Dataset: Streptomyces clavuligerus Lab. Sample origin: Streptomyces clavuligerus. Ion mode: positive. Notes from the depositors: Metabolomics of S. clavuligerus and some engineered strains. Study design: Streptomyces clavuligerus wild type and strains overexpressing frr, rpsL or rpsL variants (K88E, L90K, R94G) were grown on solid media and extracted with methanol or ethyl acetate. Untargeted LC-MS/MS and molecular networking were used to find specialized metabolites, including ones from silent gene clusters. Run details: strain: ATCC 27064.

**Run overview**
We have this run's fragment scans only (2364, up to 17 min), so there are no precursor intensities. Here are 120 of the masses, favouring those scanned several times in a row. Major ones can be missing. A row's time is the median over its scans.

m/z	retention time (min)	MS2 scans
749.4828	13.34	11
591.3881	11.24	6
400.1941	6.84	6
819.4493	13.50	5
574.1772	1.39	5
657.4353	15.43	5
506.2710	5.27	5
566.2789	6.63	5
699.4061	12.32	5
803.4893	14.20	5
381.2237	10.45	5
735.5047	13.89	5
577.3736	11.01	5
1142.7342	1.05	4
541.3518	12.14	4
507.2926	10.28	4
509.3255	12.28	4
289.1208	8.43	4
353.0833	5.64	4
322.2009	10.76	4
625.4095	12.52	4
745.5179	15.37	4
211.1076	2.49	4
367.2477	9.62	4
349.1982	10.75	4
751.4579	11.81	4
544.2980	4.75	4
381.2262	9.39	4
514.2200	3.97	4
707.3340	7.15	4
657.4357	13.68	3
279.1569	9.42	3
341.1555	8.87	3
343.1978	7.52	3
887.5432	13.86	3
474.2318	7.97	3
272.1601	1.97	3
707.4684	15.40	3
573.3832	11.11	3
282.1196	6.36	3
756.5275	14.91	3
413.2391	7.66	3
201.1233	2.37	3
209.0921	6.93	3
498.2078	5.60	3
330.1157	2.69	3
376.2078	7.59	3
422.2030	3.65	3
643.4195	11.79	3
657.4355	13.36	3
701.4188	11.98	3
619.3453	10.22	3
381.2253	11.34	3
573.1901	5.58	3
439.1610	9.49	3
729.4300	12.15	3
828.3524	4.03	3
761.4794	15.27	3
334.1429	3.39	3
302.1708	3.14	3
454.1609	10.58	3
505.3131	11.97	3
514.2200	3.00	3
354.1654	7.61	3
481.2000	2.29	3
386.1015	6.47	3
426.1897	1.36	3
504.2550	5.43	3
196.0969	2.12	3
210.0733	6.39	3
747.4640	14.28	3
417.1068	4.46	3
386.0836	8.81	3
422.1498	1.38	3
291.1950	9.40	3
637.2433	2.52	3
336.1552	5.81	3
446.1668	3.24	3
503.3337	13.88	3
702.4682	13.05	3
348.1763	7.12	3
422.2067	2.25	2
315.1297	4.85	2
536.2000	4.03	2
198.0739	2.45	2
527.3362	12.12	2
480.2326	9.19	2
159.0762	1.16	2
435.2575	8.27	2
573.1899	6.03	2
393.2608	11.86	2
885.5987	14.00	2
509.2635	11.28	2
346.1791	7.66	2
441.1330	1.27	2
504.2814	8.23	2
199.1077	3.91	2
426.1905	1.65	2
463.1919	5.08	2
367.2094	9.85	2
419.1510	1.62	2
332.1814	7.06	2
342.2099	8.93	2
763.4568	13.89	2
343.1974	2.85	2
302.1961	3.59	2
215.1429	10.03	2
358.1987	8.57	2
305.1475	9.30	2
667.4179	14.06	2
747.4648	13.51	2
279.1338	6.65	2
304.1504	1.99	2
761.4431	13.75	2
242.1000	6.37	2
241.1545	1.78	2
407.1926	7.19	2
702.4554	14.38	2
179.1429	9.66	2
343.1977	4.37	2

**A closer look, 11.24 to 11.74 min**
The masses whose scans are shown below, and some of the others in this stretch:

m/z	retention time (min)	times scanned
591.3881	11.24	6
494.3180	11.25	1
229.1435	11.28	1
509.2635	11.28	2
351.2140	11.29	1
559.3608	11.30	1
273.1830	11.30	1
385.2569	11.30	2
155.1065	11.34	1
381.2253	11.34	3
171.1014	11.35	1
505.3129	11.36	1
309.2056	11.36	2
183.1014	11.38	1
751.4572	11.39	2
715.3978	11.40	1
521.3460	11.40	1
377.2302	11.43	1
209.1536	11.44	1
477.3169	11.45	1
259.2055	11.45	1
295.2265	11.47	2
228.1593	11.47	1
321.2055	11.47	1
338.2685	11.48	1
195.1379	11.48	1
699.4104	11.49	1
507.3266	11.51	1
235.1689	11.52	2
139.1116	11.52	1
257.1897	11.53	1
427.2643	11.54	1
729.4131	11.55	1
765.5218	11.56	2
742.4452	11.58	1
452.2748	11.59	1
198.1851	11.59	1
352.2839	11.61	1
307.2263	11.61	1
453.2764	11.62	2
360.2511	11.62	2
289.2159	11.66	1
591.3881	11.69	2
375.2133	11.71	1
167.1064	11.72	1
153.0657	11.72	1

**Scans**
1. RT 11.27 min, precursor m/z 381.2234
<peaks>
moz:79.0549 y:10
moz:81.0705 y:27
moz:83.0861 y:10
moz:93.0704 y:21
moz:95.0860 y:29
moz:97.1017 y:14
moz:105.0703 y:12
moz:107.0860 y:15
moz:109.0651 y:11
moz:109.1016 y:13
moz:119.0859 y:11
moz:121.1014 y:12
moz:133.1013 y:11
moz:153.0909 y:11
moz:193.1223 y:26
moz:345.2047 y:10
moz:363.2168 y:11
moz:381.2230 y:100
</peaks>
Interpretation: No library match. No formula scored well. Fragments with one fitting formula: 133.1013 C10H13+, 121.1014 C9H13+, 119.0859 C9H11+, 109.1016 C8H13+, 109.0651 C7H9O+, 107.0860 C8H11+, 105.0703 C8H9+, 97.1017 C7H13+, 95.0860 C7H11+, 93.0704 C7H9+, 83.0861 C6H11+.

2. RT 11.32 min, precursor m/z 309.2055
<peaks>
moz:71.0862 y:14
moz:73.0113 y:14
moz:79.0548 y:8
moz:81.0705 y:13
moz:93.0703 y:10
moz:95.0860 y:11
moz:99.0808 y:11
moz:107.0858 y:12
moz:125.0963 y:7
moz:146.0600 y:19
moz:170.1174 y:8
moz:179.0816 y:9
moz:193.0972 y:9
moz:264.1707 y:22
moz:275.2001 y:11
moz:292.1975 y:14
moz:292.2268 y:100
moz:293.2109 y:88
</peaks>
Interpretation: Tentative composition C18H29O4+.

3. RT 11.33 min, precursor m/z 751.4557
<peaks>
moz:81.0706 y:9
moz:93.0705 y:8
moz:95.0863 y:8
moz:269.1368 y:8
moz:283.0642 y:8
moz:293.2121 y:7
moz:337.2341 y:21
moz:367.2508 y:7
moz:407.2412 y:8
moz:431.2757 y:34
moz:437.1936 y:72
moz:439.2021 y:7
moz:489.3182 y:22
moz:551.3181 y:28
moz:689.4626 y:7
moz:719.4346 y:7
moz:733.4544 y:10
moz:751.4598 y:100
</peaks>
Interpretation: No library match. No formula scored well. Fragments with one fitting formula: 93.0705 C7H9+.

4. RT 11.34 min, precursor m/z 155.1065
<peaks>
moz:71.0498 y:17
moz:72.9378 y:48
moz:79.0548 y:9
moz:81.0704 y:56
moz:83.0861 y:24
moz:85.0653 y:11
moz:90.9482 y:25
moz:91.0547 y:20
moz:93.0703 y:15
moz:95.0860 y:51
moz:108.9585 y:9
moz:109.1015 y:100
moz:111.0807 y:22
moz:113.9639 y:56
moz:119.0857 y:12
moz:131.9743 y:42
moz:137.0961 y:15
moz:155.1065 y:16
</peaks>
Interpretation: Ion C9H15O2+, likely [M+H]+ of C9H14O2; structure open. Confidence 0.92.
Peak assignments: 71.0498 C4H7O+; 79.0548 C6H7+; 81.0704 C6H9+; 83.0861 C6H11+; 85.0653 C5H9O+; 91.0547 C7H7+; 93.0703 C7H9+; 95.0860 C7H11+; 109.1015 C8H13+; 111.0807 C7H11O+; 119.0857 C9H11+; 137.0961 C9H13O+; 155.1065 C9H15O2+ precursor
Structure candidates for C9H14O2 [M+H]+, most likely first: 3-ethyl-2-ethylidenepentanedial, CC=C(C=O)C(CC)CC=O (6%); 5,5-dimethyl-3-methylideneoxepan-2-one, C=C1CC(C)(C)CCOC1=O (3%); 3-methylidene-4-propan-2-yloxan-2-one, C=C1C(=O)OCCC1C(C)C (3%); not listed (88%)

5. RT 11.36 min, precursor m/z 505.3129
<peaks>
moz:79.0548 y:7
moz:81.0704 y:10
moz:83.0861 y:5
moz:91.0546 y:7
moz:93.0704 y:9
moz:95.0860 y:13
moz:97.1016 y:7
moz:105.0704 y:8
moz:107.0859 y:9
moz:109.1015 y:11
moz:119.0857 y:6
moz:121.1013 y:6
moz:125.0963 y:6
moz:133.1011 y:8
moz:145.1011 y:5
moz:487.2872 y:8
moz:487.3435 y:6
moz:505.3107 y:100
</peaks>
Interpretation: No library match. Ranked ion formulas (unconfirmed): C27H46NaO7+, score 0.09. Fragments with one fitting formula: 145.1011 C11H13+, 133.1011 C10H13+, 125.0963 C8H13O+, 121.1013 C9H13+, 119.0857 C9H11+, 109.1015 C8H13+, 107.0859 C8H11+, 105.0704 C8H9+, 97.1016 C7H13+, 95.0860 C7H11+, 93.0704 C7H9+, 91.0546 C7H7+, 83.0861 C6H11+, 81.0704 C6H9+, 79.0548 C6H7+.

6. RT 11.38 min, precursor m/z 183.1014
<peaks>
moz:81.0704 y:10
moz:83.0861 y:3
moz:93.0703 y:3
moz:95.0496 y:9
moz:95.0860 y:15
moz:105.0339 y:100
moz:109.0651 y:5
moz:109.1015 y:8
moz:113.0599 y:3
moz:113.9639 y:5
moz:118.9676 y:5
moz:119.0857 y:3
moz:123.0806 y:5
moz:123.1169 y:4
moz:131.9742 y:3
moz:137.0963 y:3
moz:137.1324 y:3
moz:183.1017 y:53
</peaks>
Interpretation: Ion C10H15O3+, likely [M+H]+ of C10H14O3; structure open. Confidence 0.83.
Peak assignments: 81.0704 C6H9+; 95.0496 C6H7O+; 95.0860 C7H11+; 105.0339 C7H5O+; 109.0651 C7H9O+; 109.1015 C8H13+; 123.0806 C8H11O+; 183.1017 C10H15O3+ precursor

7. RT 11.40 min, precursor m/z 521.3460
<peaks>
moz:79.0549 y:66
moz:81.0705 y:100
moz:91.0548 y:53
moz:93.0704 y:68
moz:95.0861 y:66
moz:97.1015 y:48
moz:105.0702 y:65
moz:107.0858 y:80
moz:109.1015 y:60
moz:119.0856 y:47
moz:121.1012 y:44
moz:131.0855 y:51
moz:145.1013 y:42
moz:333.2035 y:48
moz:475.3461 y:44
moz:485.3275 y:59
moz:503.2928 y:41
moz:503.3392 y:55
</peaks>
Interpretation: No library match. No formula scored well. Fragments with one fitting formula: 145.1013 C11H13+, 131.0855 C10H11+, 121.1012 C9H13+, 119.0856 C9H11+, 109.1015 C8H13+, 107.0858 C8H11+, 105.0702 C8H9+, 97.1015 C7H13+, 95.0861 C7H11+, 93.0704 C7H9+, 91.0548 C7H7+, 81.0705 C6H9+.

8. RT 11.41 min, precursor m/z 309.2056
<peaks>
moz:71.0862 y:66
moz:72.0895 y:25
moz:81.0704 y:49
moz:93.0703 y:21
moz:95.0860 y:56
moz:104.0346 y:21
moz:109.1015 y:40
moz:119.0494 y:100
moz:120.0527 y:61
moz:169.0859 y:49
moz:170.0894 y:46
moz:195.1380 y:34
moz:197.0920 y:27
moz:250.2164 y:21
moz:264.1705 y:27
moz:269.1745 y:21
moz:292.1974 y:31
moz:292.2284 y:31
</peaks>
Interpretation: The ion is C18H29O4+. Confidence 0.95.
Peak assignments: 71.0862 C5H11+; 81.0704 C6H9+; 93.0703 C7H9+; 95.0860 C7H11+; 109.1015 C8H13+; 119.0494 C8H7O+; 169.0859 C9H13O3+; 195.1380 C12H19O2+; 269.1745 C15H25O4+

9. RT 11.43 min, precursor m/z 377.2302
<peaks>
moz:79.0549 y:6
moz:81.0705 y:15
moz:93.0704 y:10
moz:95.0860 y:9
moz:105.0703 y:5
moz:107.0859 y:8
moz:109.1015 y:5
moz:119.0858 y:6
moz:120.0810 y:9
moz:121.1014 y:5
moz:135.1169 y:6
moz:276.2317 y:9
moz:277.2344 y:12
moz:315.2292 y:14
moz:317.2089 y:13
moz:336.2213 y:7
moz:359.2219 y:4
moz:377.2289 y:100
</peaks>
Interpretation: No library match. No formula scored well. Neutral losses: C2H4O2 to 317.2089. Fragments with one fitting formula: 135.1169 C10H15+, 121.1014 C9H13+, 120.0810 C8H10N+, 119.0858 C9H11+, 109.1015 C8H13+, 107.0859 C8H11+, 105.0703 C8H9+, 95.0860 C7H11+, 93.0704 C7H9+, 81.0705 C6H9+.

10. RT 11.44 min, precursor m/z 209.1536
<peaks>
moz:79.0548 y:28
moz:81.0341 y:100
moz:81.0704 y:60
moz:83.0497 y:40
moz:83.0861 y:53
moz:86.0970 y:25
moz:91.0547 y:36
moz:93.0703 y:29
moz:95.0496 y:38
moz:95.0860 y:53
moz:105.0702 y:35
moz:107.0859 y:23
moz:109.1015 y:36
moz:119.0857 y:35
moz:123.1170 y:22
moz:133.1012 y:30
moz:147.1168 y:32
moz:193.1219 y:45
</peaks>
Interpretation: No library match. No formula scored well. Fragments with one fitting formula: 147.1168 C11H15+, 133.1012 C10H13+, 123.1170 C9H15+, 119.0857 C9H11+, 109.1015 C8H13+, 107.0859 C8H11+, 105.0702 C8H9+, 95.0860 C7H11+, 95.0496 C6H7O+, 93.0703 C7H9+, 91.0547 C7H7+, 86.0970 C5H12N+, 83.0861 C6H11+, 83.0497 C5H7O+, 81.0704 C6H9+, 81.0341 C5H5O+, 79.0548 C6H7+.

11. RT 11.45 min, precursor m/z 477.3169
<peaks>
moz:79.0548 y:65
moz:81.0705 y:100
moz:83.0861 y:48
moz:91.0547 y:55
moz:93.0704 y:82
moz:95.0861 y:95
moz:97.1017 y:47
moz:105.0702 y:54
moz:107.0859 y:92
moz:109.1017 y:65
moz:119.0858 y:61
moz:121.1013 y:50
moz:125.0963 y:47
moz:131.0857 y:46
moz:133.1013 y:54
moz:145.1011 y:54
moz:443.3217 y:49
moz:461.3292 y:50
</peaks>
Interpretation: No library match. Ranked ion formulas (unconfirmed): C23H45N2O8+, score 0.50. Fragments with one fitting formula: 145.1011 C11H13+, 133.1013 C10H13+, 131.0857 C10H11+, 125.0963 C8H13O+, 121.1013 C9H13+, 119.0858 C9H11+, 109.1017 C8H13+, 107.0859 C8H11+, 105.0702 C8H9+, 97.1017 C7H13+, 95.0861 C7H11+, 93.0704 C7H9+, 91.0547 C7H7+, 83.0861 C6H11+, 81.0705 C6H9+, 79.0548 C6H7+.

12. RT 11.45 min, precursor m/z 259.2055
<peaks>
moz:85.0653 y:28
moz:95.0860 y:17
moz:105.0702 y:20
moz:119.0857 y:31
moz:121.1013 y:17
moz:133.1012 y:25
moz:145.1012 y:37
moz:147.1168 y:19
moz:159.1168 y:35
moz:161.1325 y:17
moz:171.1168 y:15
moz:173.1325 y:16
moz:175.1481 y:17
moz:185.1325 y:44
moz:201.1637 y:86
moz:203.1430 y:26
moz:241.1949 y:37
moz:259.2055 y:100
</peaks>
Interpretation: The ion is C18H27O+. Confidence 1.00.
Peak assignments: 85.0653 C5H9O+; 95.0860 C7H11+; 105.0702 C8H9+; 119.0857 C9H11+; 121.1013 C9H13+; 133.1012 C10H13+; 145.1012 C11H13+; 147.1168 C11H15+; 159.1168 C12H15+; 161.1325 C12H17+; 171.1168 C13H15+; 173.1325 C13H17+; 175.1481 C13H19+; 185.1325 C14H17+; 201.1637 C15H21+; 203.1430 C14H19O+; 241.1949 C18H25+; 259.2055 C18H27O+ precursor

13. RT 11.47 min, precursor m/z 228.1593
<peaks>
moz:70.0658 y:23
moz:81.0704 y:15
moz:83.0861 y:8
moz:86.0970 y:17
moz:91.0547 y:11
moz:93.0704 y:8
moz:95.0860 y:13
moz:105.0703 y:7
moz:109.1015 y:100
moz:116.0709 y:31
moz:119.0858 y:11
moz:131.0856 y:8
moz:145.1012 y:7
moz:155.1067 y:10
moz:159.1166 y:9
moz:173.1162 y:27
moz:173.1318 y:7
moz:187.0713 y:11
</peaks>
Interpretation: Tentative composition C12H22NO3+. Confidence 0.59.
Peak assignments: 70.0658 C4H8N+; 81.0704 C6H9+; 83.0861 C6H11+; 86.0970 C5H12N+; 91.0547 C7H7+; 93.0704 C7H9+; 95.0860 C7H11+; 105.0703 C8H9+; 109.1015 C8H13+; 116.0709 C5H10NO2+; 119.0858 C9H11+; 131.0856 C10H11+; 145.1012 C11H13+; 155.1067 C9H15O2+

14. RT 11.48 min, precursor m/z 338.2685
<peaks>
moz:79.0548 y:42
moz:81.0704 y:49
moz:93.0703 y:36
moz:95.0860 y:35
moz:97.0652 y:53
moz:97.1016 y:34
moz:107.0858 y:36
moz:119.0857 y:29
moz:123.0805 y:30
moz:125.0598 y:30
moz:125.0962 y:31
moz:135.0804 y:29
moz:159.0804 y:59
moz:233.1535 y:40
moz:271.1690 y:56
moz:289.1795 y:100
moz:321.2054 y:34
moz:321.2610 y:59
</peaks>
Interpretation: Ion C20H36NO3+, likely [M+NH4]+ of C20H32O3; structure open. Confidence 0.85.
Peak assignments: 79.0548 C6H7+; 81.0704 C6H9+; 93.0703 C7H9+; 95.0860 C7H11+; 97.0652 C6H9O+; 97.1016 C7H13+; 107.0858 C8H11+; 119.0857 C9H11+; 123.0805 C8H11O+; 125.0598 C7H9O2+; 125.0962 C8H13O+; 135.0804 C9H11O+; 159.0804 C11H11O+

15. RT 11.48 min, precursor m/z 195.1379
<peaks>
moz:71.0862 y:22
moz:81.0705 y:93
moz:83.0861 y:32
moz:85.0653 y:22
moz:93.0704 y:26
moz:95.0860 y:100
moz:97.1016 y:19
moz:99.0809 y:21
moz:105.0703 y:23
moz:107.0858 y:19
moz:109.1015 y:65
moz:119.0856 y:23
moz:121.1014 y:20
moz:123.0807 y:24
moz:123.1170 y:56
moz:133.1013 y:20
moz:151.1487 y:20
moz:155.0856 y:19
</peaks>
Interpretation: The ion is C12H19O2+. Confidence 1.00.
Peak assignments: 71.0862 C5H11+; 81.0705 C6H9+; 83.0861 C6H11+; 85.0653 C5H9O+; 93.0704 C7H9+; 95.0860 C7H11+; 97.1016 C7H13+; 99.0809 C6H11O+; 105.0703 C8H9+; 107.0858 C8H11+; 109.1015 C8H13+; 119.0856 C9H11+; 121.1014 C9H13+; 123.0807 C8H11O+; 123.1170 C9H15+; 133.1013 C10H13+; 151.1487 C11H19+

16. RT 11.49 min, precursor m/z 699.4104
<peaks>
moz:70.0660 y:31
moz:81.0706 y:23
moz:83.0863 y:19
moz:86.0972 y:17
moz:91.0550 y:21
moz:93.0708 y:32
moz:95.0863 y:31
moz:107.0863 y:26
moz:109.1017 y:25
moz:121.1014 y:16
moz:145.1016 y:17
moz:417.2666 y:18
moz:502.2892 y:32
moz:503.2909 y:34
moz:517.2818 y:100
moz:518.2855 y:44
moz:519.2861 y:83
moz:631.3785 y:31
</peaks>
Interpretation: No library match. No formula scored well. Fragments with one fitting formula: 145.1016 C11H13+, 121.1014 C9H13+, 109.1017 C8H13+.

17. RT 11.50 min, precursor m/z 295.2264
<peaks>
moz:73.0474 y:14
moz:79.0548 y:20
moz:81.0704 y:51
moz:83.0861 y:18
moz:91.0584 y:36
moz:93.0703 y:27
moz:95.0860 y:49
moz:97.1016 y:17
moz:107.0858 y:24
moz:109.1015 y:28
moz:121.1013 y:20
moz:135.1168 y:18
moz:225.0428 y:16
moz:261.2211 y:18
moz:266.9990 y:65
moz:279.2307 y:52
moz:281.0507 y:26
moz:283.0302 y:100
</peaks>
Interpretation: Ion C18H31O3+, likely [M+H]+ of C18H30O3; structure open. Confidence 0.80.
Peak assignments: 79.0548 C6H7+; 81.0704 C6H9+; 83.0861 C6H11+; 93.0703 C7H9+; 95.0860 C7H11+; 97.1016 C7H13+; 107.0858 C8H11+; 109.1015 C8H13+; 121.1013 C9H13+; 135.1168 C10H15+

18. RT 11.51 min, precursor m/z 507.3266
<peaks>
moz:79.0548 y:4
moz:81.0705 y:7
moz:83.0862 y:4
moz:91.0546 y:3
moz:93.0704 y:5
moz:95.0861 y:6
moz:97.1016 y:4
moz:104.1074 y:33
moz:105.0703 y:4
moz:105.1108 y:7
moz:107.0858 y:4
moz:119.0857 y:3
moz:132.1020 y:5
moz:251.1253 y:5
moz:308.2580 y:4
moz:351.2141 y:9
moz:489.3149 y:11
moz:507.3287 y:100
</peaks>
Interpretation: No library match. No formula scored well. Fragments with one fitting formula: 132.1020 C6H14NO2+, 119.0857 C9H11+, 107.0858 C8H11+, 105.0703 C8H9+, 104.1074 C5H14NO+, 97.1016 C7H13+, 95.0861 C7H11+, 93.0704 C7H9+, 91.0546 C7H7+, 81.0705 C6H9+, 79.0548 C6H7+.

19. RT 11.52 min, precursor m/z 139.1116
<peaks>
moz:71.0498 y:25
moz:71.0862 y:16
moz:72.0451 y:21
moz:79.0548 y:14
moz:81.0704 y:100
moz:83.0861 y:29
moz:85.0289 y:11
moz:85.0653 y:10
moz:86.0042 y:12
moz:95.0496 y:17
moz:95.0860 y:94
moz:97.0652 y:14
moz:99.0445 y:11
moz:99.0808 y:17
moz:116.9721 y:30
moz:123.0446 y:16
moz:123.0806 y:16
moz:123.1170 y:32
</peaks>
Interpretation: The ion is C9H15O+. Confidence 0.99.
Peak assignments: 71.0498 C4H7O+; 71.0862 C5H11+; 79.0548 C6H7+; 81.0704 C6H9+; 83.0861 C6H11+; 85.0653 C5H9O+; 95.0496 C6H7O+; 95.0860 C7H11+; 97.0652 C6H9O+; 99.0808 C6H11O+; 123.0806 C8H11O+

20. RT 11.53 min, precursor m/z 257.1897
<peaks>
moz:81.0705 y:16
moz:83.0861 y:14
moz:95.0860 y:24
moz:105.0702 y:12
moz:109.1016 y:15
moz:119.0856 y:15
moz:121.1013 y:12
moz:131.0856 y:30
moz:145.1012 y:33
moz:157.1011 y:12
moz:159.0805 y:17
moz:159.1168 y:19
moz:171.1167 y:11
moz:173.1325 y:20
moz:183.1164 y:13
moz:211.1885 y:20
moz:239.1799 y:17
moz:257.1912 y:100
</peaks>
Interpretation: The ion is C18H25O+. Confidence 1.00.
Peak assignments: 81.0705 C6H9+; 83.0861 C6H11+; 95.0860 C7H11+; 105.0702 C8H9+; 109.1016 C8H13+; 119.0856 C9H11+; 121.1013 C9H13+; 131.0856 C10H11+; 145.1012 C11H13+; 157.1011 C12H13+; 159.0805 C11H11O+; 159.1168 C12H15+; 171.1167 C13H15+; 173.1325 C13H17+; 183.1164 C14H15+; 239.1799 C18H23+; 257.1912 C18H25O+ precursor

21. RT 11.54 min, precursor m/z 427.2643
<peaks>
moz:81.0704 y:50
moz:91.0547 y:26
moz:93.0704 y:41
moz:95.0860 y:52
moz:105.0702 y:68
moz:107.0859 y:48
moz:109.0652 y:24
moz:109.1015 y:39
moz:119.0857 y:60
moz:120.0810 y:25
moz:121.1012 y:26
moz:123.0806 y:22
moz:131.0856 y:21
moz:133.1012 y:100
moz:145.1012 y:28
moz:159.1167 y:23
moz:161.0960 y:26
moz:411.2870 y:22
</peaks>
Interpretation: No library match. No formula scored well. Fragments with one fitting formula: 159.1167 C12H15+, 145.1012 C11H13+, 133.1012 C10H13+, 131.0856 C10H11+, 123.0806 C8H11O+, 121.1012 C9H13+, 120.0810 C8H10N+, 119.0857 C9H11+, 109.1015 C8H13+, 109.0652 C7H9O+, 107.0859 C8H11+, 105.0702 C8H9+, 95.0860 C7H11+, 93.0704 C7H9+, 91.0547 C7H7+, 81.0704 C6H9+.

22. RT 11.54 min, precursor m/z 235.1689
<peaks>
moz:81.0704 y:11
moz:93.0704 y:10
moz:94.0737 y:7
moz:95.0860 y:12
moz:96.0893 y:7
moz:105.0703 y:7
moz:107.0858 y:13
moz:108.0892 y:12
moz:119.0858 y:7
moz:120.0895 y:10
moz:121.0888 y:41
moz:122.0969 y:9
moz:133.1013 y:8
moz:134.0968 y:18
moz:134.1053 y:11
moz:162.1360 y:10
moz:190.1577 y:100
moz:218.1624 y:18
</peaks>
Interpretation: Ion C15H23O2+, likely [M+H]+ of C15H22O2; structure open. Much of the strong signal is not assigned to this ion.

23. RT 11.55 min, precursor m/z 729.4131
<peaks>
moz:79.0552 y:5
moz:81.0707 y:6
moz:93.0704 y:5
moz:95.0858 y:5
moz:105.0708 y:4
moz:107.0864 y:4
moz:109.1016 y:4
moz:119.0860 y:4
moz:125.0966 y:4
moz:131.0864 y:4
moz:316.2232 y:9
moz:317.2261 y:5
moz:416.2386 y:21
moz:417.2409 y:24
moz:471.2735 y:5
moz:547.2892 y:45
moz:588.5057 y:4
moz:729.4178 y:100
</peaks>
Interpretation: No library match. No formula scored well. Fragments with one fitting formula: 125.0966 C8H13O+, 119.0860 C9H11+, 109.1016 C8H13+, 95.0858 C7H11+, 93.0704 C7H9+.

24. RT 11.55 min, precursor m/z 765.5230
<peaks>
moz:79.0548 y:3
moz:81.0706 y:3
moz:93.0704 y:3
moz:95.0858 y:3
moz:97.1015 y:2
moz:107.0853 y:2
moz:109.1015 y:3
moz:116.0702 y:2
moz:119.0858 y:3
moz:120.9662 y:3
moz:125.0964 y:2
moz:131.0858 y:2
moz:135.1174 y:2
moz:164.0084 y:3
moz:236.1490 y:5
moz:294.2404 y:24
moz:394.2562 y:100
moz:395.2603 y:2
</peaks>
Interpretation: Tentative composition C40H74N2NaO10+. Another ion of the same compound would help confirm this. Confidence 0.52.
Peak assignments: 236.1490 C10H22NO5+; 294.2404 C16H33NNaO2+; 394.2562 C20H37NNaO5+

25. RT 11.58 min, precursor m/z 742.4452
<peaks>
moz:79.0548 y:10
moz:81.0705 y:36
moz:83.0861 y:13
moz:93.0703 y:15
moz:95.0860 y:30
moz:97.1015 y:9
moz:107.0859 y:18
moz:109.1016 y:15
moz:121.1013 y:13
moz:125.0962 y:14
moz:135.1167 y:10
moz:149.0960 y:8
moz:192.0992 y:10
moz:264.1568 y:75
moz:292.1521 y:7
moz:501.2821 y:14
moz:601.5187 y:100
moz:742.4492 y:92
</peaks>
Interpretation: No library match. No formula scored well. Fragments with one fitting formula: 149.0960 C10H13O+, 135.1167 C10H15+, 125.0962 C8H13O+, 121.1013 C9H13+, 109.1016 C8H13+, 107.0859 C8H11+, 97.1015 C7H13+, 95.0860 C7H11+, 93.0703 C7H9+, 83.0861 C6H11+, 81.0705 C6H9+, 79.0548 C6H7+.

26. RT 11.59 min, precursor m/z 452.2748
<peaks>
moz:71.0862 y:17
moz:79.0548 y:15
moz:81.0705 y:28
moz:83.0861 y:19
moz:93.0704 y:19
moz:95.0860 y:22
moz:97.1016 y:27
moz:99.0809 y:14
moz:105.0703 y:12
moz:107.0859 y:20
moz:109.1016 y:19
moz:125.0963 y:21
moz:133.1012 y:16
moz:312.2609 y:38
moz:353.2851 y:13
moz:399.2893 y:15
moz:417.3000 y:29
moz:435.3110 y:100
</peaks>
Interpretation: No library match. No formula scored well. Fragments with one fitting formula: 133.1012 C10H13+, 125.0963 C8H13O+, 109.1016 C8H13+, 107.0859 C8H11+, 105.0703 C8H9+, 99.0809 C6H11O+, 97.1016 C7H13+, 95.0860 C7H11+, 93.0704 C7H9+, 83.0861 C6H11+, 81.0705 C6H9+, 79.0548 C6H7+.

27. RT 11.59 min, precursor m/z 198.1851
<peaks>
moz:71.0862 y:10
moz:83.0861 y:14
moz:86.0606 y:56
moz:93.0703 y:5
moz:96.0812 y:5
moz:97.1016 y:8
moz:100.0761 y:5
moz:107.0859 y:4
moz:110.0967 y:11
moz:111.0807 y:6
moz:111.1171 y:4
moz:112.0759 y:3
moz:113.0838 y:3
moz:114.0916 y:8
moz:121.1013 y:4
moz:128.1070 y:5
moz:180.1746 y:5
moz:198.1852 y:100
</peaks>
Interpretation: Ion C12H24NO+, likely [M+H]+ of C12H23NO; structure open. Confidence 0.99.
Peak assignments: 71.0862 C5H11+; 83.0861 C6H11+; 86.0606 C4H8NO+; 93.0703 C7H9+; 96.0812 C6H10N+; 97.1016 C7H13+; 100.0761 C5H10NO+; 107.0859 C8H11+; 110.0967 C7H12N+; 111.0807 C7H11O+; 111.1171 C8H15+; 112.0759 C6H10NO+; 114.0916 C6H12NO+; 121.1013 C9H13+; 128.1070 C7H14NO+; 180.1746 C12H22N+; 198.1852 C12H24NO+ precursor

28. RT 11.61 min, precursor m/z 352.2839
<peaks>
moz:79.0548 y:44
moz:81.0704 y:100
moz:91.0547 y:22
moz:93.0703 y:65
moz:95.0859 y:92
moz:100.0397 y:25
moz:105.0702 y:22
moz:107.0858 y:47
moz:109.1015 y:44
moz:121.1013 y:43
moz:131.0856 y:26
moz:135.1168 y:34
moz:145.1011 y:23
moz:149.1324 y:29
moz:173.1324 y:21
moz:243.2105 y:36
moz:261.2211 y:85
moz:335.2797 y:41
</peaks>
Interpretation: The ion is C21H38NO3+. Confidence 0.98.
Peak assignments: 79.0548 C6H7+; 81.0704 C6H9+; 91.0547 C7H7+; 93.0703 C7H9+; 95.0859 C7H11+; 100.0397 C4H6NO2+; 105.0702 C8H9+; 107.0858 C8H11+; 109.1015 C8H13+; 121.1013 C9H13+; 131.0856 C10H11+; 135.1168 C10H15+; 145.1011 C11H13+; 149.1324 C11H17+; 173.1324 C13H17+; 243.2105 C18H27+; 261.2211 C18H29O+

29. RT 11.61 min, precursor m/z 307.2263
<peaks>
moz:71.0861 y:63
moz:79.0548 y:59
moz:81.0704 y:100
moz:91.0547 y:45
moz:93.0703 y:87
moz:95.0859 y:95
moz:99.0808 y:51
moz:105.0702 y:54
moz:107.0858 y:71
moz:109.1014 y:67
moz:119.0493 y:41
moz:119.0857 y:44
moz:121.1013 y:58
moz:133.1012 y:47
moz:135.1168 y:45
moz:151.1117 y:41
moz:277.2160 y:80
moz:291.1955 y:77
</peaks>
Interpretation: Tentatively the lipid MG 16:3 (C19H32O4, [M+H-H2O]+). Confidence 0.56.
Peak assignments: 71.0861 C5H11+; 79.0548 C6H7+; 81.0704 C6H9+; 91.0547 C7H7+; 93.0703 C7H9+; 95.0859 C7H11+; 99.0808 C6H11O+; 105.0702 C8H9+; 107.0858 C8H11+; 109.1014 C8H13+; 119.0493 C8H7O+; 119.0857 C9H11+; 121.1013 C9H13+; 133.1012 C10H13+; 135.1168 C10H15+; 151.1117 C10H15O+; 277.2160 C18H29O2+; 291.1955 C18H27O3+

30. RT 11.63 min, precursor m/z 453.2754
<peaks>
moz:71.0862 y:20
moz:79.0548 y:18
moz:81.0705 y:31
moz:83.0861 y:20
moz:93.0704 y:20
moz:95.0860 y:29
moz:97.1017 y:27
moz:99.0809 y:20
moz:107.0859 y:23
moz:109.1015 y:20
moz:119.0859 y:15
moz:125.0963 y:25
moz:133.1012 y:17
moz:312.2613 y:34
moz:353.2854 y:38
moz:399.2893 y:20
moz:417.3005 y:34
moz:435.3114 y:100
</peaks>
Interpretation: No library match. No formula scored well. Neutral losses: HCl to 417.3005. Fragments with one fitting formula: 133.1012 C10H13+, 125.0963 C8H13O+, 119.0859 C9H11+, 109.1015 C8H13+, 107.0859 C8H11+, 99.0809 C6H11O+, 97.1017 C7H13+, 95.0860 C7H11+, 93.0704 C7H9+, 83.0861 C6H11+, 81.0705 C6H9+, 79.0548 C6H7+.

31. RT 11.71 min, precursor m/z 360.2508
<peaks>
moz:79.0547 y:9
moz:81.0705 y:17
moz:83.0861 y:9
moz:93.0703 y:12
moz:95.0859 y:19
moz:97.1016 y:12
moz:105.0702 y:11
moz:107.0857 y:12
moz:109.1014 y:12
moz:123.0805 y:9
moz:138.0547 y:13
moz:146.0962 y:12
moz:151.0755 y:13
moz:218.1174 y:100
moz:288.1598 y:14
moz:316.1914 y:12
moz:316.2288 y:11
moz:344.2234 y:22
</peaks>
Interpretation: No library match. No formula scored well. Fragments with one fitting formula: 146.0962 C10H12N+, 138.0547 C7H8NO2+, 123.0805 C8H11O+, 109.1014 C8H13+, 107.0857 C8H11+, 105.0702 C8H9+, 97.1016 C7H13+, 95.0859 C7H11+, 93.0703 C7H9+, 83.0861 C6H11+, 81.0705 C6H9+, 79.0547 C6H7+.

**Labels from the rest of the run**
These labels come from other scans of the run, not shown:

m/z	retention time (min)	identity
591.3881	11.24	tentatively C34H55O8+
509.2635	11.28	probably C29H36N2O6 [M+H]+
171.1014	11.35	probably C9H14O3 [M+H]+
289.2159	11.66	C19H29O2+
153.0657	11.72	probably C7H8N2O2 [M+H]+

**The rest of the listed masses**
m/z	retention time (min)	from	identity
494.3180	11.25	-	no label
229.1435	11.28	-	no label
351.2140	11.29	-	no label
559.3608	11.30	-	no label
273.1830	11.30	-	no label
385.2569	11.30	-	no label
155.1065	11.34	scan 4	probably C9H14O2 [M+H]+
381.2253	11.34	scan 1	no label
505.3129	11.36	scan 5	no label
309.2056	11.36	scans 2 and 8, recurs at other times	tentatively C18H29O4+ (perhaps background, or a peak's tail)
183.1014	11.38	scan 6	probably C10H14O3 [M+H]+
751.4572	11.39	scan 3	no label
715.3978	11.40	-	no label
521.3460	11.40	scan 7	no label
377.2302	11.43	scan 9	no label
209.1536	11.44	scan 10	no label
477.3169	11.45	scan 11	no label
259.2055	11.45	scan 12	C18H27O+
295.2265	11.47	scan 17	probably C18H30O3 [M+H]+
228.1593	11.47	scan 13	tentatively C12H22NO3+
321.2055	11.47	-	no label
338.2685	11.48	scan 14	probably C20H32O3 [M+NH4]+
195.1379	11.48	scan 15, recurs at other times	C12H19O2+ (perhaps background, or a peak's tail)
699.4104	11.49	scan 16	no label
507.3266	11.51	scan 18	no label
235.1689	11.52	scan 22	probably C15H22O2 [M+H]+ (the spectrum may be mixed)
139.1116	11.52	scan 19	C9H15O+
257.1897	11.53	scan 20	C18H25O+
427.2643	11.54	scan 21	no label
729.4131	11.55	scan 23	no label
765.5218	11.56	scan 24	tentatively C40H74N2NaO10+
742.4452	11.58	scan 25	no label
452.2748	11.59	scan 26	no label
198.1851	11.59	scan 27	probably C12H23NO [M+H]+
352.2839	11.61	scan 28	C21H38NO3+
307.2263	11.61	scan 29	tentatively MG 16:3, C19H32O4 [M+H-H2O]+
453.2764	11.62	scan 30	no label
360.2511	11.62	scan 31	no label
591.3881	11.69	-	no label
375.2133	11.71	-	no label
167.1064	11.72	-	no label